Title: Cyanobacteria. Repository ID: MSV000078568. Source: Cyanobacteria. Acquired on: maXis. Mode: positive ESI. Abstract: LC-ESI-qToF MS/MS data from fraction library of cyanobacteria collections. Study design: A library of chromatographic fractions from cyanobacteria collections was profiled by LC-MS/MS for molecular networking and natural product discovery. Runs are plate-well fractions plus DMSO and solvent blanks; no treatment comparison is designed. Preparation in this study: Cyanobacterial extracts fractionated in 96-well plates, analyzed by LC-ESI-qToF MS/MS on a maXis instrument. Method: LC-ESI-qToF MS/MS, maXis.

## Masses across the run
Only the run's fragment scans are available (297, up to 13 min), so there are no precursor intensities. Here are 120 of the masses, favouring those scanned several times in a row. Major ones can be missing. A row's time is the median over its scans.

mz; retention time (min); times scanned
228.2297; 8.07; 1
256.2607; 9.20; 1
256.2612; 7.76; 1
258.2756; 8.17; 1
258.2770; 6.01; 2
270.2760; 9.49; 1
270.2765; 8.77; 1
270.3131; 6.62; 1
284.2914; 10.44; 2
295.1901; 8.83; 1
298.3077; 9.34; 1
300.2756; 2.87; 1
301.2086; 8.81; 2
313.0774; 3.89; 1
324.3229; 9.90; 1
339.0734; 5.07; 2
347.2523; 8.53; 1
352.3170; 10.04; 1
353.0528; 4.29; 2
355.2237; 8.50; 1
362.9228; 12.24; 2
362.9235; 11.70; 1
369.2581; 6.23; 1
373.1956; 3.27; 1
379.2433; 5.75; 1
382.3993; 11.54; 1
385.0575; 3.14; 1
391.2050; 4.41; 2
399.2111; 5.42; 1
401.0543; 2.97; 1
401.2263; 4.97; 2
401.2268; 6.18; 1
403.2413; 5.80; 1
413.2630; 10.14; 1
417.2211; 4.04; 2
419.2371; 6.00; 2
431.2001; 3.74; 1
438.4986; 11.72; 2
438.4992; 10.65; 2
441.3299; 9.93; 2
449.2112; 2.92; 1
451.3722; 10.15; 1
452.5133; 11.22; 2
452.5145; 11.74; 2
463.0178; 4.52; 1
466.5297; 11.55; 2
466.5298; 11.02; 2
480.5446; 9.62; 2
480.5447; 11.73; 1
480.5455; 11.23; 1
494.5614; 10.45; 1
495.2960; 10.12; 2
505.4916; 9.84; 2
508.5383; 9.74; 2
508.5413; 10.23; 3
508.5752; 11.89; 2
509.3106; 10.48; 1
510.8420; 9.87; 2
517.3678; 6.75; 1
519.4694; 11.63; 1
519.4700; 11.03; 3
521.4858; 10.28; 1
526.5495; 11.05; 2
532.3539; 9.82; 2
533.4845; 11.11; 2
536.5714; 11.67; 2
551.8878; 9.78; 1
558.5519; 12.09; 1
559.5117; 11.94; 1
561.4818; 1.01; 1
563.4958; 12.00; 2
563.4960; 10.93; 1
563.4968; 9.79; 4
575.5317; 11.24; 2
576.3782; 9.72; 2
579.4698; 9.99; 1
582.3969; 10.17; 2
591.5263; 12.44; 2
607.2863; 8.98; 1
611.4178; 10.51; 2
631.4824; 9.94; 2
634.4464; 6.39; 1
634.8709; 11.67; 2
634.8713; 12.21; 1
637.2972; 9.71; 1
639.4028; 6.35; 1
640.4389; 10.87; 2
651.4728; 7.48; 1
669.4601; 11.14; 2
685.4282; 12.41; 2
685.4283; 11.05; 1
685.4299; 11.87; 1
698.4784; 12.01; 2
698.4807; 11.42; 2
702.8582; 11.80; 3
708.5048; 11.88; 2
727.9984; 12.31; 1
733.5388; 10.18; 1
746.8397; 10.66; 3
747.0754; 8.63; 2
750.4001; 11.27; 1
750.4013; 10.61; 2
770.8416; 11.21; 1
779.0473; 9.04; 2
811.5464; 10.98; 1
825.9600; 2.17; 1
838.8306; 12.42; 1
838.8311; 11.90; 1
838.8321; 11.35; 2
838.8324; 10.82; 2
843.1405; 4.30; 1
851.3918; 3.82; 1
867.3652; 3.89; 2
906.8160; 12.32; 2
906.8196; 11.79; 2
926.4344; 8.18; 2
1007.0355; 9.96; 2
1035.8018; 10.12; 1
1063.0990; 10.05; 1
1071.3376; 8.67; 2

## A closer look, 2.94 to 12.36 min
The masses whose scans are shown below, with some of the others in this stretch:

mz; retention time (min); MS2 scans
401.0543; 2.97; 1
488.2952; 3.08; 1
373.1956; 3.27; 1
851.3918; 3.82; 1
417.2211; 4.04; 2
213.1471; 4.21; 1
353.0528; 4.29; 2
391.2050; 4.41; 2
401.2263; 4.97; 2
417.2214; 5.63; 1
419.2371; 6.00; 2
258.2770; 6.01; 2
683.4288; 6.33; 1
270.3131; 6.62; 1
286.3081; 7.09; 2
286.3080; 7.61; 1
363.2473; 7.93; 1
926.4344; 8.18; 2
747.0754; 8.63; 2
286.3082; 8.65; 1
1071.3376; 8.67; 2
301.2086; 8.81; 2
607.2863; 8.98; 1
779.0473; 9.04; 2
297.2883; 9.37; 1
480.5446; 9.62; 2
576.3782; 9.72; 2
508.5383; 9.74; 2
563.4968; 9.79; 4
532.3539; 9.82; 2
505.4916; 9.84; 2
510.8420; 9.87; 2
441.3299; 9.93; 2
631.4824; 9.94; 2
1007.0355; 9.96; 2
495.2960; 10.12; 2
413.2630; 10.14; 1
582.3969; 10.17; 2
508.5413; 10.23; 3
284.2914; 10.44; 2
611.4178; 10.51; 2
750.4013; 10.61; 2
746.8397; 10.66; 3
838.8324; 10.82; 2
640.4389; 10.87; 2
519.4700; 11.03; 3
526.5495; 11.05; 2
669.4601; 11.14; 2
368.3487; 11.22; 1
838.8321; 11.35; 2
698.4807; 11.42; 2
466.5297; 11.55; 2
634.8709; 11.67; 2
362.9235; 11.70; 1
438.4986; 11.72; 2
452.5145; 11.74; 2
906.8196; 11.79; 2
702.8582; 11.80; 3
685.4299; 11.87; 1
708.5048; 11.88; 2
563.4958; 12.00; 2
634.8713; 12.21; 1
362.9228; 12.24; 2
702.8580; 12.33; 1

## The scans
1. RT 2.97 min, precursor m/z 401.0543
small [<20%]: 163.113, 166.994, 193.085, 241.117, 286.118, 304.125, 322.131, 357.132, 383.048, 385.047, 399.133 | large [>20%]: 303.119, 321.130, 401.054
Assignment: Best ion formula, uncertain: C24H18BrO+. (p = 0.55).
Ranked candidates for C24H17BrO [M+H]+:
- 7-bromo-5-(4-methylphenyl)-11H-benzo[b]fluoren-11-ol, Cc1ccc(-c2c3c(cc4ccc(Br)cc24)C(O)c2ccccc2-3)cc1 (16%)
- 2-(2-bromo-4,5-diphenylphenyl)phenol, Oc1ccccc1-c1cc(-c2ccccc2)c(-c2ccccc2)cc1Br (11%)
- 4-(4-bromophenyl)-2,6-diphenylphenol, Oc1c(-c2ccccc2)cc(-c2ccc(Br)cc2)cc1-c1ccccc1 (8%)
- 4-(2-bromophenyl)-2,6-diphenylphenol, Oc1c(-c2ccccc2)cc(-c2ccccc2Br)cc1-c1ccccc1 (6%)
- 4-bromo-2,3,5-triphenylphenol, Oc1cc(-c2ccccc2)c(Br)c(-c2ccccc2)c1-c1ccccc1 (6%)
- something else (53%)
Peak assignments:
- 401.054 precursor
- 321.130 C24H17O+ loss of HBr
- 303.119 C24H15+

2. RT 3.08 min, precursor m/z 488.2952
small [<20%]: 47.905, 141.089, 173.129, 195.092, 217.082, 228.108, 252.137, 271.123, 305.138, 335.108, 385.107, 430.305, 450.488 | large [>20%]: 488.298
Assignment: Best ion formula, uncertain: C26H43NNaO6+. This scan alone may not settle the call.

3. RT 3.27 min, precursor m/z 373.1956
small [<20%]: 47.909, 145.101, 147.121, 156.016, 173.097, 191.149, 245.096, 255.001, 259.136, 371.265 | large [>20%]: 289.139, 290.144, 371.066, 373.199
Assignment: Best ion formula, uncertain: C20H30NaO5+. This scan alone may not settle the call. (p = 0.69).
Peak assignments:
- 373.199 precursor
- 289.139 C15H22NaO4+ loss of C5H8O
- 173.097 C12H13O+
- 145.101 C11H13+

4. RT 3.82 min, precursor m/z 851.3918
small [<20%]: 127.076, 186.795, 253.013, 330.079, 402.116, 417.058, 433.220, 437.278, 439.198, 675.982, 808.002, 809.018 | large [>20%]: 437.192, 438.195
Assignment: Best ion formula, uncertain: C48H60NaO12+. (p = 0.79)

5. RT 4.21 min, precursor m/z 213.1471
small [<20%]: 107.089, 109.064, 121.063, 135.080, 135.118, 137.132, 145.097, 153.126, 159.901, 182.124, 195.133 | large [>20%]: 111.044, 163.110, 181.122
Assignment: Best ion formula, uncertain: C12H21O3+. (p = 0.75).
Peak assignments:
- 181.122 C11H17O2+ loss of CH4O
- 163.110 C11H15O+
- 153.126 C10H17O+ loss of C2H4O2
- 137.132 C10H17+ loss of C2H4O3
- 135.118 C10H15+ loss of C2H6O3
- 135.080 C9H11O+
- 111.044 C6H7O2+
- 109.064 C7H9O+

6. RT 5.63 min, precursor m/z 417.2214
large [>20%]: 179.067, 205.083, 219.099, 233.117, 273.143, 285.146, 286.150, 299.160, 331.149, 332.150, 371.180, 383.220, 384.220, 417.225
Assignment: Best ion formula, uncertain: C22H34NaO6+. This scan alone may not settle the call. (p = 0.55).
Peak assignments:
- 417.225 precursor
- 371.180 C20H28NaO5+ loss of C2H6O
- 331.149 C17H24NaO5+ loss of C5H10O
- 299.160 C17H24NaO3+
- 285.146 C16H22NaO3+
- 273.143 C15H22NaO3+
- 205.083 C10H14NaO3+
- 179.067 C8H12NaO3+

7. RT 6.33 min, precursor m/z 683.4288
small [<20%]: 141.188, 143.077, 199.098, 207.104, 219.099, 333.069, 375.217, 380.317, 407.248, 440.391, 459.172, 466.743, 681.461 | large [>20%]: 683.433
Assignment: Best ion formula, uncertain: C35H64NaO11+. Another ion of the same compound would help confirm this.

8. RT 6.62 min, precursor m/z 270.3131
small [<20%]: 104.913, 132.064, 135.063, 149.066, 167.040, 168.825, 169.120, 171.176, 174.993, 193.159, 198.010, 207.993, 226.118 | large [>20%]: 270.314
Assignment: Best ion formula, uncertain: C18H40N+. This scan alone may not settle the call.

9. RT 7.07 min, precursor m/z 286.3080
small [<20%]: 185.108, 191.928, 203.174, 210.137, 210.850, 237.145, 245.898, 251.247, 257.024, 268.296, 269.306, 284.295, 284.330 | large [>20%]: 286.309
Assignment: Best ion formula, uncertain: C18H40NO+. This scan alone may not settle the call.

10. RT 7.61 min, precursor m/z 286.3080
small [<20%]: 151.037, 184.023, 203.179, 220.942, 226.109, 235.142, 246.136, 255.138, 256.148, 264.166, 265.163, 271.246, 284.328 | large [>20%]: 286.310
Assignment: Best ion formula, uncertain: C18H40NO+. This scan alone may not settle the call.

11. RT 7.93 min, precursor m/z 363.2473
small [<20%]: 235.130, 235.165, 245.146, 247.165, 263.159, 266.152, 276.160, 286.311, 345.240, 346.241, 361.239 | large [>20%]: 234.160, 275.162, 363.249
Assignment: Likely formula C20H36O4 ([M+Na]+, ion C20H36NaO4+). This scan alone may not settle the call. (p = 0.73).
Peak assignments:
- 363.249 precursor
- 345.240 C20H34NaO3+ loss of H2O
- 275.162 C15H24NaO3+ loss of C5H12O
- 263.159 C14H24NaO3+
- 247.165 C14H24NaO2+
- 235.130 C12H20NaO3+

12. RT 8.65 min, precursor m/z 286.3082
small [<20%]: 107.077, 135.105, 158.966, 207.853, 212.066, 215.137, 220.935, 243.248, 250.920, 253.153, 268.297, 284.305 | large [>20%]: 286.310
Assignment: Best ion formula, uncertain: C18H40NO+. This scan alone may not settle the call.

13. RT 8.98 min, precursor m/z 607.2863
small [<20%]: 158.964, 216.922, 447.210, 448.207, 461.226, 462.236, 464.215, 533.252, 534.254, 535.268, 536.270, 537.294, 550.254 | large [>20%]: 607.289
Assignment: Best ion formula, uncertain: C36H39N4O5+. Another ion of the same compound would help confirm this. (p = 0.57).
Peak assignments:
- 607.289 precursor
- 550.254 C35H36NO5+ loss of CH3N3
- 535.268 C33H35N4O3+ loss of C3H4O2
- 533.252 C33H33N4O3+ loss of C3H6O2
- 462.236 C27H32N3O4+
- 461.226 C31H29N2O2+

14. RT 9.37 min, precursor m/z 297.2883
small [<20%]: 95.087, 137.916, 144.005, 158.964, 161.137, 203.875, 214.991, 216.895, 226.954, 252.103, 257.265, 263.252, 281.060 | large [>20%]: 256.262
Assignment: Best ion formula, uncertain: C18H37N2O+. This scan alone may not settle the call. (p = 0.69).
Peak assignments:
- 256.262 C16H34NO+ loss of C2H3N
- 95.087 C7H11+

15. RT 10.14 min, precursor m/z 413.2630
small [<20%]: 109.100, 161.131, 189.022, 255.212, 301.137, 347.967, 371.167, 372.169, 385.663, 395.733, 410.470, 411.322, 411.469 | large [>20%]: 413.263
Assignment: Best ion formula, uncertain: C24H38NaO4+. This scan alone may not settle the call.

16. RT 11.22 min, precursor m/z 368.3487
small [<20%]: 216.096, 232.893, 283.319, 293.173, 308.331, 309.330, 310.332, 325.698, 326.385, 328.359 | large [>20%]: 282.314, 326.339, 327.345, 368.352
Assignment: Best ion formula, uncertain: C23H46NO2+. (p = 0.79).
Peak assignments:
- 368.352 precursor
- 326.339 C21H44NO+ loss of C2H2O
- 308.331 C21H42N+ loss of C2H4O2
- 282.314 C19H40N+ loss of C4H6O2

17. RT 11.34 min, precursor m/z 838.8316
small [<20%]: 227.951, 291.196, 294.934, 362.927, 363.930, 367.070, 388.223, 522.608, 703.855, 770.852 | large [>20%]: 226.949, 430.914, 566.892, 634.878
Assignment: Probably not a sample metabolite as such: salt cluster ion, C12H8O20F6Na11+. This scan alone may not settle the call. (p = 0.81)

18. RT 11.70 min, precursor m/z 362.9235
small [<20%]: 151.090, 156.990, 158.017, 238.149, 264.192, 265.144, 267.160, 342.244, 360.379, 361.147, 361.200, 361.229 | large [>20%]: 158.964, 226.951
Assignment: Reads as salt cluster ion. (p = 0.80)

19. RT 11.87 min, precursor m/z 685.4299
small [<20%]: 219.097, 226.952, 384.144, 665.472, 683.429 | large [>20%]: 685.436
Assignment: Best ion formula, uncertain: C42H63NaO4P+. Another ion of the same compound would help confirm this.

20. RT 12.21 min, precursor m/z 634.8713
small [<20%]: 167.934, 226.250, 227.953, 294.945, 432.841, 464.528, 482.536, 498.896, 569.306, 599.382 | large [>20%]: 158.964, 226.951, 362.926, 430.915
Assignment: Reads as salt cluster ion. (p = 0.80)

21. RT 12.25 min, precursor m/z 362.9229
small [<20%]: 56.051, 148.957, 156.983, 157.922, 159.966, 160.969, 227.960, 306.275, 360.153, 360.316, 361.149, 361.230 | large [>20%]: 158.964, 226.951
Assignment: Reads as salt cluster ion. (p = 0.80)

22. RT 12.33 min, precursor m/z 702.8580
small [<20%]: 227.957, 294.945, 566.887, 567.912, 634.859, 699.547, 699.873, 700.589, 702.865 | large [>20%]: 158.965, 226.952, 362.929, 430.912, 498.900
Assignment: Probably not a sample metabolite as such: salt cluster ion, C10H6O16F6Na9+. (p = 0.91)

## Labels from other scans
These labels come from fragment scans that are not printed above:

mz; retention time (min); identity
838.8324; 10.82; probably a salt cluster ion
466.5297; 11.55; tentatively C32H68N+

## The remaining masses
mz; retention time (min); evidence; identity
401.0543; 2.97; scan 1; tentatively C24H18BrO+
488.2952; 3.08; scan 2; tentatively C26H43NNaO6+
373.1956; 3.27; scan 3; tentatively C20H30NaO5+
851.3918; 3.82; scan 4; tentatively C48H60NaO12+
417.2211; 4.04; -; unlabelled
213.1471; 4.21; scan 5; tentatively C12H21O3+
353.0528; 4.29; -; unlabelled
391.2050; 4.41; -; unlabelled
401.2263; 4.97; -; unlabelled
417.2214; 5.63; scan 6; tentatively C22H34NaO6+
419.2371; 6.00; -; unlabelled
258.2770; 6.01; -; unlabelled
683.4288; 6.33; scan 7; tentatively C35H64NaO11+
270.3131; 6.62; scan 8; tentatively C18H40N+
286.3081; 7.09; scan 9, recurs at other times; tentatively C18H40NO+ (perhaps background, or a peak's tail)
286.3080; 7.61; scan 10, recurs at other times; tentatively C18H40NO+ (perhaps background, or a peak's tail)
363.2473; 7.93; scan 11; probably C20H36O4 [M+Na]+
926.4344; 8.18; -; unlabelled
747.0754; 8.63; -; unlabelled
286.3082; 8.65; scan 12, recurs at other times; tentatively C18H40NO+ (perhaps background, or a peak's tail)
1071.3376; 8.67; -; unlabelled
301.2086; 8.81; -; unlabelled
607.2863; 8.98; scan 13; tentatively C36H39N4O5+
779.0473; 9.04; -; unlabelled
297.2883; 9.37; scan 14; tentatively C18H37N2O+
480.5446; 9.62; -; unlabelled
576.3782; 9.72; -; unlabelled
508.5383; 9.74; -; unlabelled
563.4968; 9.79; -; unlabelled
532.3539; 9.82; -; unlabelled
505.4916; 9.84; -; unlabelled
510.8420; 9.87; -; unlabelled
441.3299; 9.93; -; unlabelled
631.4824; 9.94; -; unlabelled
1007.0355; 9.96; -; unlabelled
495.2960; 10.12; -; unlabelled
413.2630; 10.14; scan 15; tentatively C24H38NaO4+
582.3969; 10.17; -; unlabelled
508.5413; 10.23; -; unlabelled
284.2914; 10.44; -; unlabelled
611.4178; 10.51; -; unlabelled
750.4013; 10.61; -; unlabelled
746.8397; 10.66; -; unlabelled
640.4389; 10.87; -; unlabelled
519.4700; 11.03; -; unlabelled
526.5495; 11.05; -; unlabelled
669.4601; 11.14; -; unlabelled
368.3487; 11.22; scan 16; tentatively C23H46NO2+
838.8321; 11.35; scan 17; probably a salt cluster ion
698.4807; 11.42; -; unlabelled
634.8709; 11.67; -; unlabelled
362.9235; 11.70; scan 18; probably a salt cluster ion
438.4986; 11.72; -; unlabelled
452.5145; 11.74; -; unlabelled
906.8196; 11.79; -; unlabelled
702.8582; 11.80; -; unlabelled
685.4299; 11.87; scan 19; tentatively C42H63NaO4P+
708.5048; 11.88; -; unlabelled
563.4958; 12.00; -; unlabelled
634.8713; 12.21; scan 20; probably a salt cluster ion
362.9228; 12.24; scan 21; probably a salt cluster ion
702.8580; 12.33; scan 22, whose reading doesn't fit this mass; unlabelled